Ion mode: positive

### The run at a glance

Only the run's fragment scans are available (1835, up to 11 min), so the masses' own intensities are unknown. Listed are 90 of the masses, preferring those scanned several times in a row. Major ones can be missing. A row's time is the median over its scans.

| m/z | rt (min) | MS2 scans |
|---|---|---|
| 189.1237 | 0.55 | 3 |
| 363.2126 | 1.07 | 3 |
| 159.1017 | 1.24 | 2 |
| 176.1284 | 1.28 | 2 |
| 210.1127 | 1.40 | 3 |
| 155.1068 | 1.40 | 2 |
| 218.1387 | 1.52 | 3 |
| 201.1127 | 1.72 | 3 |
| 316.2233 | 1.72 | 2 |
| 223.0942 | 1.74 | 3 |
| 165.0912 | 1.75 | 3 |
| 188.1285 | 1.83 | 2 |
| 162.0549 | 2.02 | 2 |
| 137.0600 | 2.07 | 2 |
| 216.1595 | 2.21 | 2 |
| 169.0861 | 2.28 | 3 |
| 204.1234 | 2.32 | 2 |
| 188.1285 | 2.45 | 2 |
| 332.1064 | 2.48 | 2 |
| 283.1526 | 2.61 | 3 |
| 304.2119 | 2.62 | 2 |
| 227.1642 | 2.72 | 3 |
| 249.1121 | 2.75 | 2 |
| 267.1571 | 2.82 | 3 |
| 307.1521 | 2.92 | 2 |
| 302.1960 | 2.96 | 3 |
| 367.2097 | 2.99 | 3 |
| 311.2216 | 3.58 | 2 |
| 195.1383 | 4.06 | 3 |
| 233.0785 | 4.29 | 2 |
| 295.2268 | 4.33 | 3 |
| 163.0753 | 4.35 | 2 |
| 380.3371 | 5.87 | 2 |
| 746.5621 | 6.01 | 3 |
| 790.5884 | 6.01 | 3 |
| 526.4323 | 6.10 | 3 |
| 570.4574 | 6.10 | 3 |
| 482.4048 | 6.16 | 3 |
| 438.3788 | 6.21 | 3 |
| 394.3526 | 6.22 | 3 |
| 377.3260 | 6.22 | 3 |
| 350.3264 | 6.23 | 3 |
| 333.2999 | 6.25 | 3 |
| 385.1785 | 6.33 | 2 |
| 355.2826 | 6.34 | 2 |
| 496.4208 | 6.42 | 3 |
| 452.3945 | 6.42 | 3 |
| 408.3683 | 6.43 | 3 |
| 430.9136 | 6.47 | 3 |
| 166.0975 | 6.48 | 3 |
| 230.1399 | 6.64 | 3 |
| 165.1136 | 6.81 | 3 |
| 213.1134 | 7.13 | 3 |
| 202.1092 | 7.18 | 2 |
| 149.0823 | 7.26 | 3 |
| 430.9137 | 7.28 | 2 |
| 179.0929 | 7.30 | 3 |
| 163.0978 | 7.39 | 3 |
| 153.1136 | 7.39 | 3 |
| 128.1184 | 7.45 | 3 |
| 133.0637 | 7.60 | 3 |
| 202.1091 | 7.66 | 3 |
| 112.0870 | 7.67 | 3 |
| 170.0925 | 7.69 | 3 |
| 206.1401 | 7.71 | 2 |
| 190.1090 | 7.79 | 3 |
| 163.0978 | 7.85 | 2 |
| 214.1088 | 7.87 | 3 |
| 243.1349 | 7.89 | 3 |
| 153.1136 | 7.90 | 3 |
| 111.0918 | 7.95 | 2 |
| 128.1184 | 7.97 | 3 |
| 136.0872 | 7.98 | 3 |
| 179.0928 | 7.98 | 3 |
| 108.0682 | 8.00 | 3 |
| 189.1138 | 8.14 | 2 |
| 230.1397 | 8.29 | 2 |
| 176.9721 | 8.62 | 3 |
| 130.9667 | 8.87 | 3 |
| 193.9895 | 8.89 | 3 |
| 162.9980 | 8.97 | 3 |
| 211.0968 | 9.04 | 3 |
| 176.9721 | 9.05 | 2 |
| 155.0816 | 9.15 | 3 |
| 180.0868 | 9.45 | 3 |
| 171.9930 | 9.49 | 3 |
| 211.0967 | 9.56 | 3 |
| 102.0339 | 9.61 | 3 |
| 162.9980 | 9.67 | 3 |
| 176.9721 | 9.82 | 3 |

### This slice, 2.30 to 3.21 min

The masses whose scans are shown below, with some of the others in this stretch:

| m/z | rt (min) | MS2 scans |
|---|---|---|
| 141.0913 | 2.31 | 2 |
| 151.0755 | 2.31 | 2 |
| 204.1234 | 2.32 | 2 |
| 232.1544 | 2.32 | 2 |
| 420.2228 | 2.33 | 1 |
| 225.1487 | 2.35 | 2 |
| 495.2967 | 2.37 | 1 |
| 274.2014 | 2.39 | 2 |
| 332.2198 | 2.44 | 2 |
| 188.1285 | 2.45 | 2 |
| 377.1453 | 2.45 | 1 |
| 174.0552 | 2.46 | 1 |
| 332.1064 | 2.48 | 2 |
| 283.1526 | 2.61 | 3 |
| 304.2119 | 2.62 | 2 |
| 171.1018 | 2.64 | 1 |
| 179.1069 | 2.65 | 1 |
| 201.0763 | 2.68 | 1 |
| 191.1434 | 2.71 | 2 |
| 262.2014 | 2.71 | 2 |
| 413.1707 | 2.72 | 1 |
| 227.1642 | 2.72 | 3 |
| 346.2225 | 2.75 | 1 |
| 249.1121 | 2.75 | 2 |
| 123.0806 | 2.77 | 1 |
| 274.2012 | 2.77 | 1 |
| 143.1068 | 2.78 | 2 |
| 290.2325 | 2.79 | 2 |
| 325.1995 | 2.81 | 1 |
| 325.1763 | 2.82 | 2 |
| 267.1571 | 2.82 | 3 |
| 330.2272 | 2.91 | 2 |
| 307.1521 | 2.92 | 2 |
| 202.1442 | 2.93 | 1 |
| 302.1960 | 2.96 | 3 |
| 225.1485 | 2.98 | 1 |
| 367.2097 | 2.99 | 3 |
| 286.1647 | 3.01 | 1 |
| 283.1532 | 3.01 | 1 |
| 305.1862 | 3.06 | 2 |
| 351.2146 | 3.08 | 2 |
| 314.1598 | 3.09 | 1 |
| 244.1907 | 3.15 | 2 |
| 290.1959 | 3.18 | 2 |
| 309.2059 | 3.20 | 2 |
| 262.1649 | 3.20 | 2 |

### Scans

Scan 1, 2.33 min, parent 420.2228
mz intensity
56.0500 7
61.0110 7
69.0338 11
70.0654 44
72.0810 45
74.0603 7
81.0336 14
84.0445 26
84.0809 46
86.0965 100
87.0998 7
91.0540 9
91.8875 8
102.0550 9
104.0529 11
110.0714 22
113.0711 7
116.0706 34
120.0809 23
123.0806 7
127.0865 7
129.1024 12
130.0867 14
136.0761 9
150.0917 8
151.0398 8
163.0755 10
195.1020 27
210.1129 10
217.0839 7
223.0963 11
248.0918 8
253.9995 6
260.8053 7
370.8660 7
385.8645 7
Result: Best ion formula, uncertain: C19H34NO9+. A better scan would help confirm this.
Fragment ions:
69.0338 C4H5O+
81.0336 C5H5O+
91.0540 C7H7+
123.0806 C8H11O+
150.0917 C9H12NO+
151.0398 C8H7O3+
163.0755 C10H11O2+
195.1020 C11H15O3+
210.1129 C11H16NO3+
223.0963 C12H15O4+

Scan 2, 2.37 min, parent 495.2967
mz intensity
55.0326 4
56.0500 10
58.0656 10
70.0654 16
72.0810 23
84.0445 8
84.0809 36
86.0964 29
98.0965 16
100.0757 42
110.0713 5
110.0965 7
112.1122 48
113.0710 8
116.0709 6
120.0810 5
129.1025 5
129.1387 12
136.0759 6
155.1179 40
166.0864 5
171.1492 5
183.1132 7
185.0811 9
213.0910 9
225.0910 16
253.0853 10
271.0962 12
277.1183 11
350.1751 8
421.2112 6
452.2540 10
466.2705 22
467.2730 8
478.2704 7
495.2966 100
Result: Ion C28H39N4O4+, likely [M+H]+ of C28H38N4O4; structure open.
Ranked candidates for C28H38N4O4 [M+H]+:
O=C1CC2NCCCNCCCCN(CCCN1)C(=O)CCc1ccc(O)c(c1)Oc1ccc2cc1 (in silico) (0.13)
O=C1CC(c2ccc(O)cc2)NCCCNCCCCN(C(=O)C=Cc2ccc(O)cc2)CCCN1 (0.03)
something else (0.84)
Fragment ions:
56.0500 C3H6N+
58.0656 C3H8N+
70.0654 C4H8N+
72.0810 C4H10N+
84.0445 C4H6NO+
84.0809 C5H10N+
86.0964 C5H12N+
98.0965 C6H12N+
100.0757 C5H10NO+
110.0713 C5H8N3+
110.0965 C7H12N+
112.1122 C7H14N+
113.0710 C5H9N2O+
116.0709 C5H10NO2+
120.0810 C8H10N+
129.1025 C6H13N2O+
129.1387 C7H17N2+
136.0759 C8H10NO+
155.1179 C8H15N2O+
166.0864 C9H12NO2+
171.1492 C9H19N2O+
183.1132 C9H15N2O2+
185.0811 C9H13O4+
213.0910 C14H13O2+
225.0910 C15H13O2+
253.0853 C16H13O3+
271.0962 C16H15O4+
277.1183 C14H17N2O4+
350.1751 C22H24NO3+
421.2112 C25H29N2O4+ loss of C3H10N2
452.2540 C26H34N3O4+ loss of C2H5N
466.2705 C27H36N3O4+ loss of CH3N
478.2704 C28H36N3O4+ loss of NH3
495.2966 precursor

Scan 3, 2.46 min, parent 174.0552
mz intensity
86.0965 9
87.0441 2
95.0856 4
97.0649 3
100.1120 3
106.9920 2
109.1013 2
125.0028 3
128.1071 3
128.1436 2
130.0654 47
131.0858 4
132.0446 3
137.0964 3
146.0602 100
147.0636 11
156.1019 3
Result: Ion C10H8NO2+, likely [M+H]+ of C10H7NO2; structure open.
Ranked candidates for C10H7NO2 [M+H]+:
2-quinolinecarboxylic acid, O=C(O)c1ccc2ccccc2n1 (0.40)
something else (0.60)
Fragment ions:
130.0654 C9H8N+ loss of CO2
146.0602 C9H8NO+ loss of CO

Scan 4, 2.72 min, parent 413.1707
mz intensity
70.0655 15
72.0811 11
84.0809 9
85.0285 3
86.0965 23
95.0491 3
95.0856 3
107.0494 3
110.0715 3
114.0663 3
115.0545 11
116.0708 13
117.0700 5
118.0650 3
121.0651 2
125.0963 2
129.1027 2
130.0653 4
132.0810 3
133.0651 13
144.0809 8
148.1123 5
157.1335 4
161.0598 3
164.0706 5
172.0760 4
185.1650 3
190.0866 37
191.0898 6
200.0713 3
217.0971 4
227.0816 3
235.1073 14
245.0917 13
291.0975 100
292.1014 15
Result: Ion C22H25N2O6+, likely [M+H]+ of C22H24N2O6; structure open.
Ranked candidates for C22H24N2O6 [M+H]+:
O=C(O)CN1C(=O)C(NC(CC(O)c2ccccc2)C(=O)O)CCc2ccccc21 (in silico) (0.19)
something else (0.81)
Fragment ions:
70.0655 C4H8N+
72.0811 C4H10N+
84.0809 C5H10N+
86.0965 C5H12N+
115.0545 C9H7+
116.0708 C5H10NO2+
117.0700 C9H9+
133.0651 C9H9O+
144.0809 C10H10N+
148.1123 C10H14N+
157.1335 C8H17N2O+
164.0706 C9H10NO2+
172.0760 C11H10NO+
190.0866 C11H12NO2+
217.0971 C12H13N2O2+
235.1073 C12H15N2O3+
245.0917 C13H13N2O3+
291.0975 C14H15N2O5+

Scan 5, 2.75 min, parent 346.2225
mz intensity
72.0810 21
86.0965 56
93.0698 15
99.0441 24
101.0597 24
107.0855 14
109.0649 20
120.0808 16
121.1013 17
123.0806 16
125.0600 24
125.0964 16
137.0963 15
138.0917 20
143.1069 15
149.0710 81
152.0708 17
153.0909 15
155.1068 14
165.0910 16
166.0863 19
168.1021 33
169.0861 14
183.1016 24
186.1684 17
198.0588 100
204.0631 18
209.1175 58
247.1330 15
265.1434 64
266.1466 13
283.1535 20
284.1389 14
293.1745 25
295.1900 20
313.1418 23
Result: Best ion formula, uncertain: C17H32NO6+. A better scan would help confirm this.
Fragment ions:
72.0810 C4H10N+
86.0965 C5H12N+
93.0698 C7H9+
99.0441 C5H7O2+
101.0597 C5H9O2+
107.0855 C8H11+
109.0649 C7H9O+
120.0808 C8H10N+
121.1013 C9H13+
123.0806 C8H11O+
125.0600 C7H9O2+
125.0964 C8H13O+
137.0963 C9H13O+
138.0917 C8H12NO+
143.1069 C8H15O2+
152.0708 C8H10NO2+
153.0909 C9H13O2+
155.1068 C9H15O2+
165.0910 C10H13O2+
166.0863 C9H12NO2+
168.1021 C9H14NO2+
169.0861 C9H13O3+
183.1016 C10H15O3+
247.1330 C15H19O3+
265.1434 C15H21O4+
283.1535 C15H23O5+
293.1745 C17H25O4+ loss of 2 H2O + NH3

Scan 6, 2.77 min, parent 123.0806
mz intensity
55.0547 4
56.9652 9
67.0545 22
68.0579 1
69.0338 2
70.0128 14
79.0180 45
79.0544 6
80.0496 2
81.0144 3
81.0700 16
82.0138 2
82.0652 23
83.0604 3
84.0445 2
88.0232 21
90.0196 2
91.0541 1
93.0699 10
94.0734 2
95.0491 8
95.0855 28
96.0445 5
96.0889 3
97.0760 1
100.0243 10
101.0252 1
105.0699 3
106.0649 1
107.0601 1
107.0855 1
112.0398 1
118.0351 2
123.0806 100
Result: Ion C8H11O+, likely [M+H]+ of C8H10O; structure open.
Fragment ions:
55.0547 C4H7+ loss of C4H4O
67.0545 C5H7+ loss of C3H4O
79.0180 C5H3O+ loss of C3H8
79.0544 C6H7+ loss of C2H4O
81.0700 C6H9+ loss of C2H2O
93.0699 C7H9+ loss of CH2O
95.0491 C6H7O+ loss of C2H4
95.0855 C7H11+ loss of CO
105.0699 C8H9+ loss of H2O
123.0806 precursor

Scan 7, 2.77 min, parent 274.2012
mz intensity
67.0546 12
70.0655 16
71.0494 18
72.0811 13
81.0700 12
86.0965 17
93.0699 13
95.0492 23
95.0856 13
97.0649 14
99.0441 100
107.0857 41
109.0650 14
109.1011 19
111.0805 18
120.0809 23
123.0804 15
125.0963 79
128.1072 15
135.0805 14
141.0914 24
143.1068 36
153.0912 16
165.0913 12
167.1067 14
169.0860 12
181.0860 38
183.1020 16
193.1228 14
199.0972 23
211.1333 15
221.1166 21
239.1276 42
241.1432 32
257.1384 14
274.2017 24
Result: Best ion formula, uncertain: C14H28NO4+.
Fragment ions:
67.0546 C5H7+
71.0494 C4H7O+
81.0700 C6H9+
93.0699 C7H9+
95.0492 C6H7O+
95.0856 C7H11+
97.0649 C6H9O+
99.0441 C5H7O2+
107.0857 C8H11+
109.0650 C7H9O+
109.1011 C8H13+
111.0805 C7H11O+
123.0804 C8H11O+
125.0963 C8H13O+
135.0805 C9H11O+
141.0914 C8H13O2+
143.1068 C8H15O2+
193.1228 C12H17O2+
211.1333 C12H19O3+
274.2017 precursor

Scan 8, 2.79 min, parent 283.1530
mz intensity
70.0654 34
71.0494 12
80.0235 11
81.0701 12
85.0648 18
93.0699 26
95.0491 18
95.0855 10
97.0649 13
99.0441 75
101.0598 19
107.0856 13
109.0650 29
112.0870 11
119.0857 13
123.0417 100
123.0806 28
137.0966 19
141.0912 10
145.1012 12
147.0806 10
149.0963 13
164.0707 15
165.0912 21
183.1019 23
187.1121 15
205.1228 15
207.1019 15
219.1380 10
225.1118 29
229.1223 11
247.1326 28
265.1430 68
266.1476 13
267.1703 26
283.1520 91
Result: Precursor loses H2O to 265.1430, 2 H2O to 247.1326, 3 H2O to 229.1223. By mass alone: 149.0963 C10H13O+, 145.1012 C11H13+, 141.0912 C8H13O2+, 137.0966 C9H13O+, 123.0806 C8H11O+, 119.0857 C9H11+, 112.0870 C5H10N3+, 109.0650 C7H9O+, 107.0856 C8H11+, 101.0598 C5H9O2+, 99.0441 C5H7O2+, 97.0649 C6H9O+, 95.0855 C7H11+, 95.0491 C6H7O+, 93.0699 C7H9+, 85.0648 C5H9O+, 81.0701 C6H9+, 71.0494 C4H7O+, 70.0654 C4H8N+. Formula: undetermined. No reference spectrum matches.

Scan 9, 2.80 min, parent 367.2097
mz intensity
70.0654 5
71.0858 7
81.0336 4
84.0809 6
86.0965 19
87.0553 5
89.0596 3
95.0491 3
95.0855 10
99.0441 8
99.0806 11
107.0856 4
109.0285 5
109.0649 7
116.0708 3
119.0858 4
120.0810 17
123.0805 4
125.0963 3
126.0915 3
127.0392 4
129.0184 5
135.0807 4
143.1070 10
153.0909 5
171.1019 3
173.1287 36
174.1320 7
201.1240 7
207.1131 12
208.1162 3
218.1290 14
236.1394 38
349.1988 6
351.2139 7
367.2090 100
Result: Precursor loses H2O to 349.1988. Tentative formulas, best first: C16H27N6O4+, score 0.53. If right, neutral C16H26N6O4, [M+H]+. Under C16H27N6O4+: assigned ions: 349.1988 C16H25N6O3+, 236.1394 C12H18N3O2+, 218.1290 C12H16N3O+, 207.1131 C11H15N2O2+, 201.1240 C9H17N2O3+, 173.1287 C8H17N2O2+, 171.1019 C9H15O3+, 153.0909 C9H13O2+, 143.1070 C8H15O2+, 135.0807 C9H11O+, 129.0184 C5H5O4+, 127.0392 C6H7O3+, 126.0915 C7H12NO+, 125.0963 C8H13O+, 123.0805 C8H11O+, 120.0810 C8H10N+, 119.0858 C9H11+, 116.0708 C5H10NO2+, 109.0649 C7H9O+, 109.0285 C6H5O2+, 107.0856 C8H11+, 99.0806 C6H11O+, 99.0441 C5H7O2+, 95.0855 C7H11+, 95.0491 C6H7O+, 87.0553 C3H7N2O+, 86.0965 C5H12N+, 84.0809 C5H10N+, 81.0336 C5H5O+, 71.0858 C5H11+, 70.0654 C4H8N+. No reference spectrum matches.

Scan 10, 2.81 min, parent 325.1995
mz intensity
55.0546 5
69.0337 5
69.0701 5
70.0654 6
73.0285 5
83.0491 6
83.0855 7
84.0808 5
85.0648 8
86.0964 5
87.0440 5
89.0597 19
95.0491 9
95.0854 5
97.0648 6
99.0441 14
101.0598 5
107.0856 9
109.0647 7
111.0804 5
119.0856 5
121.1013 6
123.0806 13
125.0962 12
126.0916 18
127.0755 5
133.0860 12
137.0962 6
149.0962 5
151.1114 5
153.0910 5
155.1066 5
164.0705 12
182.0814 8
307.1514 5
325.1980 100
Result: By mass alone: 155.1066 C9H15O2+, 149.0962 C10H13O+, 137.0962 C9H13O+, 133.0860 C6H13O3+, 127.0755 C7H11O2+, 126.0916 C7H12NO+, 125.0962 C8H13O+, 123.0806 C8H11O+, 121.1013 C9H13+, 119.0856 C9H11+, 111.0804 C7H11O+, 109.0647 C7H9O+, 107.0856 C8H11+, 101.0598 C5H9O2+, 99.0441 C5H7O2+, 97.0648 C6H9O+, 95.0854 C7H11+, 95.0491 C6H7O+, 89.0597 C4H9O2+, 87.0440 C4H7O2+, 86.0964 C5H12N+, 85.0648 C5H9O+, 84.0808 C5H10N+, 83.0855 C6H11+, 83.0491 C5H7O+, 73.0285 C3H5O2+, 70.0654 C4H8N+, 69.0701 C5H9+, 69.0337 C4H5O+, 55.0546 C4H7+. Formula: undetermined. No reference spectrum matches.

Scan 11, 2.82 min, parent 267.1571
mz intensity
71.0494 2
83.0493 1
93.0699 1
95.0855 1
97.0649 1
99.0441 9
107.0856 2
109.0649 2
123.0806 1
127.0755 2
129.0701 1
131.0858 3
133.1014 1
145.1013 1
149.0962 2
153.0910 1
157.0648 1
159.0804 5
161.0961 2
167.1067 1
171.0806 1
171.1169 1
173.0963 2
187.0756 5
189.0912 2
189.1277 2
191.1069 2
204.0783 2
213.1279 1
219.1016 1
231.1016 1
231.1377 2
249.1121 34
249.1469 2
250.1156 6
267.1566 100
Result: Best ion formula, uncertain: C13H24NaO4+. A better scan would help confirm this.

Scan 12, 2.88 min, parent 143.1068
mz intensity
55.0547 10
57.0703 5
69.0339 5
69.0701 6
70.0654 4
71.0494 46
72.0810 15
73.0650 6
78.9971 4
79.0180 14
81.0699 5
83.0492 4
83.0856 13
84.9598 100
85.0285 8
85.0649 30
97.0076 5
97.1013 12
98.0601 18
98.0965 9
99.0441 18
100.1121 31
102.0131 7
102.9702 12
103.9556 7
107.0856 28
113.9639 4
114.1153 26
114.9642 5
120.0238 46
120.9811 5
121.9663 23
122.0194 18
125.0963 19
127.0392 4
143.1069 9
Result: Best ion formula, uncertain: C8H15O2+. Much of the strong signal is not assigned to this ion.

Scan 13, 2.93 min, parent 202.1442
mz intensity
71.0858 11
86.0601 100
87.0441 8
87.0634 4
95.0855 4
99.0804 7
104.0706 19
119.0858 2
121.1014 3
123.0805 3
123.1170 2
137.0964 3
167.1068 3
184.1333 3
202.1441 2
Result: C10H19NO3, [M+H]+: GABA-C6:0 or an isomer (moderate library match). CCCCCC(=O)NCCCC(=O)O.
Fragment ions:
86.0601 C4H8NO+
87.0441 C4H7O2+
99.0804 C6H11O+
104.0706 C4H10NO2+ loss of C6H10O
202.1441 precursor

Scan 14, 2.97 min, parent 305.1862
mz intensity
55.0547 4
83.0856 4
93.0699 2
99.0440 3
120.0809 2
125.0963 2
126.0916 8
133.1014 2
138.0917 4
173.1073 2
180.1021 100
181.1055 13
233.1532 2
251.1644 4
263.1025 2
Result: Best ion formula, uncertain: C17H25N2O3+. A better scan would help confirm this.
Fragment ions:
83.0856 C6H11+
126.0916 C7H12NO+
180.1021 C10H14NO2+

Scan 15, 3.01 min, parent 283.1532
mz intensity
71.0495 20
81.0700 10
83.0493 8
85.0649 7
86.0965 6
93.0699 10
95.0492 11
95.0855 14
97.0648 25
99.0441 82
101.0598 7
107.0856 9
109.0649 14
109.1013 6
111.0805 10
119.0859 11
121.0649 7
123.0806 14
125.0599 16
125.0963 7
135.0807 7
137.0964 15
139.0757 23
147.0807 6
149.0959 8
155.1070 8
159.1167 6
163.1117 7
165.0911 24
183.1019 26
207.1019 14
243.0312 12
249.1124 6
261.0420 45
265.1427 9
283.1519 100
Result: Precursor loses H2O to 265.1427, C6H10O4 to 137.0964. By mass alone: 163.1117 C11H15O+, 159.1167 C12H15+, 155.1070 C9H15O2+, 149.0959 C10H13O+, 139.0757 C8H11O2+, 137.0964 C9H13O+, 135.0807 C9H11O+, 125.0963 C8H13O+, 125.0599 C7H9O2+, 123.0806 C8H11O+, 121.0649 C8H9O+, 119.0859 C9H11+, 111.0805 C7H11O+, 109.1013 C8H13+, 109.0649 C7H9O+, 107.0856 C8H11+, 101.0598 C5H9O2+, 99.0441 C5H7O2+, 97.0648 C6H9O+, 95.0855 C7H11+, 95.0492 C6H7O+, 93.0699 C7H9+, 86.0965 C5H12N+, 85.0649 C5H9O+, 83.0493 C5H7O+, 81.0700 C6H9+, 71.0495 C4H7O+. Formula: undetermined. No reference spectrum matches.

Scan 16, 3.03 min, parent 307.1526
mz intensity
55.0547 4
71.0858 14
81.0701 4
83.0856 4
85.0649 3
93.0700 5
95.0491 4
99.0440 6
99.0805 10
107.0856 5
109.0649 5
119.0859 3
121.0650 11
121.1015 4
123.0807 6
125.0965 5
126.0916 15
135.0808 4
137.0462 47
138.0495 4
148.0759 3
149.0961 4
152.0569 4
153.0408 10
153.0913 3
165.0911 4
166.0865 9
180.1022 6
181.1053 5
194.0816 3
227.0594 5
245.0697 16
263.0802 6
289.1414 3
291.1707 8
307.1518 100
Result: Best ion formula, uncertain: C15H24NaO5+.

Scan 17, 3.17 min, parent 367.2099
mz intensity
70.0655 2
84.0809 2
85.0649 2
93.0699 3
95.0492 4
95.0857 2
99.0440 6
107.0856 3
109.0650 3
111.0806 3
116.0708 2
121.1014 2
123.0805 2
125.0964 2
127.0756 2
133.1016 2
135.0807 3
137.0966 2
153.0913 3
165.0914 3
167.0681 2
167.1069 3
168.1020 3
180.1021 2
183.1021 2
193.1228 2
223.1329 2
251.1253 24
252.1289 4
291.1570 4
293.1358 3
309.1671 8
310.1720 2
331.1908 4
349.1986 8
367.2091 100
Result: Ion C18H32NaO6+, likely [M+Na]+ of C18H32O6; structure open. Another ion of the same compound would help confirm this.
Fragment ions:
85.0649 C5H9O+
93.0699 C7H9+
95.0492 C6H7O+
95.0857 C7H11+
99.0440 C5H7O2+
107.0856 C8H11+
109.0650 C7H9O+
111.0806 C7H11O+
121.1014 C9H13+
123.0805 C8H11O+
125.0964 C8H13O+
127.0756 C7H11O2+
133.1016 C10H13+
135.0807 C9H11O+
137.0966 C9H13O+
153.0913 C9H13O2+
165.0914 C10H13O2+
167.0681 C7H12NaO3+
167.1069 C10H15O2+
183.1021 C10H15O3+
193.1228 C12H17O2+
223.1329 C13H19O3+
251.1253 C12H20NaO4+
291.1570 C15H24NaO4+ loss of C3H8O2
293.1358 C14H22NaO5+ loss of C4H10O
309.1671 C15H26NaO5+ loss of C3H6O
349.1986 C18H30NaO5+ loss of H2O
367.2091 precursor

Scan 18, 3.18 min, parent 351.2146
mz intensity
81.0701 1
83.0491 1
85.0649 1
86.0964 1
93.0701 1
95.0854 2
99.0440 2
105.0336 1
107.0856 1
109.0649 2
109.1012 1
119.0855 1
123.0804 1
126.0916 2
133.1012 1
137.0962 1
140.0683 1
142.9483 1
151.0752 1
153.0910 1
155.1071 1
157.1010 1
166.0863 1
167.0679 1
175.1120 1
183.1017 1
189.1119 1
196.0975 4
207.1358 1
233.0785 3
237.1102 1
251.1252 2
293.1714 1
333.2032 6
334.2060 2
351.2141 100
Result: Precursor loses H2O to 333.2032. By mass alone: 157.1010 C12H13+, 155.1071 C9H15O2+, 137.0962 C9H13O+, 133.1012 C10H13+, 126.0916 C7H12NO+, 123.0804 C8H11O+, 119.0855 C9H11+, 109.1012 C8H13+, 109.0649 C7H9O+, 107.0856 C8H11+, 99.0440 C5H7O2+, 95.0854 C7H11+, 93.0701 C7H9+, 86.0964 C5H12N+, 85.0649 C5H9O+, 83.0491 C5H7O+, 81.0701 C6H9+. Formula: undetermined. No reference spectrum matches.

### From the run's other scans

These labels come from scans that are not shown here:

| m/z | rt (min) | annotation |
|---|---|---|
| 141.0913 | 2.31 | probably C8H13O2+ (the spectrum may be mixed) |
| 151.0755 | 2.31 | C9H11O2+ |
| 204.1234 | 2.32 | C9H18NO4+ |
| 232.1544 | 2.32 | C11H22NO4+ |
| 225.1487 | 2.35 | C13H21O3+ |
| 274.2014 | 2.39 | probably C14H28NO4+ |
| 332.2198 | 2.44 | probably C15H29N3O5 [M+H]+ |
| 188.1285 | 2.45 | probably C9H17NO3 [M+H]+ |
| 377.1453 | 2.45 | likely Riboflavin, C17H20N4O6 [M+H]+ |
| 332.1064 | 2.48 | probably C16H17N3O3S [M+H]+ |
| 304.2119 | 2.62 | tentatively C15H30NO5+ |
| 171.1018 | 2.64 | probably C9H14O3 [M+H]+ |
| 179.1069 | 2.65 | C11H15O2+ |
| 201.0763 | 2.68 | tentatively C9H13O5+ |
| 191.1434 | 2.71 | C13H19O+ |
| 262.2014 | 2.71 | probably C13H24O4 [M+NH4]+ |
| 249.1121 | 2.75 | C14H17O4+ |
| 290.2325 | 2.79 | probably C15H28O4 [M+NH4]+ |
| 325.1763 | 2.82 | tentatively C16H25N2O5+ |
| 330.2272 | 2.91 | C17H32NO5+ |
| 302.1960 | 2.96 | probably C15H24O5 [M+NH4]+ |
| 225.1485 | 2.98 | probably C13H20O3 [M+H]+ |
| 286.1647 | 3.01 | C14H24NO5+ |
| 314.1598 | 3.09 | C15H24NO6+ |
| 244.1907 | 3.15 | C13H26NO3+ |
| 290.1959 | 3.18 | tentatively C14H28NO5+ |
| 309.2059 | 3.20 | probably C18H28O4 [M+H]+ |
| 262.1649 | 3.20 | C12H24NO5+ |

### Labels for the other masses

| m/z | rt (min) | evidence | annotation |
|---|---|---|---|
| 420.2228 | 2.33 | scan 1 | tentatively C19H34NO9+ |
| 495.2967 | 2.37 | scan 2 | probably C28H38N4O4 [M+H]+ |
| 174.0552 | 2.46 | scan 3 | probably C10H7NO2 [M+H]+ |
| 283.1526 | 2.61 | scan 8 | unlabelled |
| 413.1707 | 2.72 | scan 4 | probably C22H24N2O6 [M+H]+ |
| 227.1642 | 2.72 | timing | probably [M+H-H2O]+ of the molecule that gives 262.2014 (C13H24O4) |
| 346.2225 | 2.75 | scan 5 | tentatively C17H32NO6+ |
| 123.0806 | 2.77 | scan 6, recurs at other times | probably C8H10O [M+H]+ (perhaps background, or a peak's tail) |
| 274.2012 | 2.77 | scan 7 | tentatively C14H28NO4+ |
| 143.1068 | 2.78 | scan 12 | tentatively C8H15O2+ (the spectrum may be mixed) |
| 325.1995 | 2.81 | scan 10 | unlabelled |
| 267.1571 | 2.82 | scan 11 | tentatively C13H24NaO4+ |
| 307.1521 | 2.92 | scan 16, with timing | probably [M+Na]+ of the molecule that gives 302.1960 (C15H24O5) |
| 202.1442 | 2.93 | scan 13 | tentatively GABA-C6:0 or an isomer, C10H19NO3 [M+H]+ |
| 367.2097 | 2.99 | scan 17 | probably C18H32O6 [M+Na]+ |
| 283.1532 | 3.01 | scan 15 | unlabelled |
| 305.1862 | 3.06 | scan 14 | tentatively C17H25N2O3+ |
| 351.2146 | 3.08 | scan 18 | unlabelled |

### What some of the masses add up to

- At 2.71 min, 2 masses probably come from one molecule, C13H24O4: 262.2014 [M+NH4]+ and 227.1642 [M+H-H2O]+.
- At 2.96 min, 2 masses probably come from one molecule, C15H24O5: 302.1960 [M+NH4]+ and 307.1521 [M+Na]+.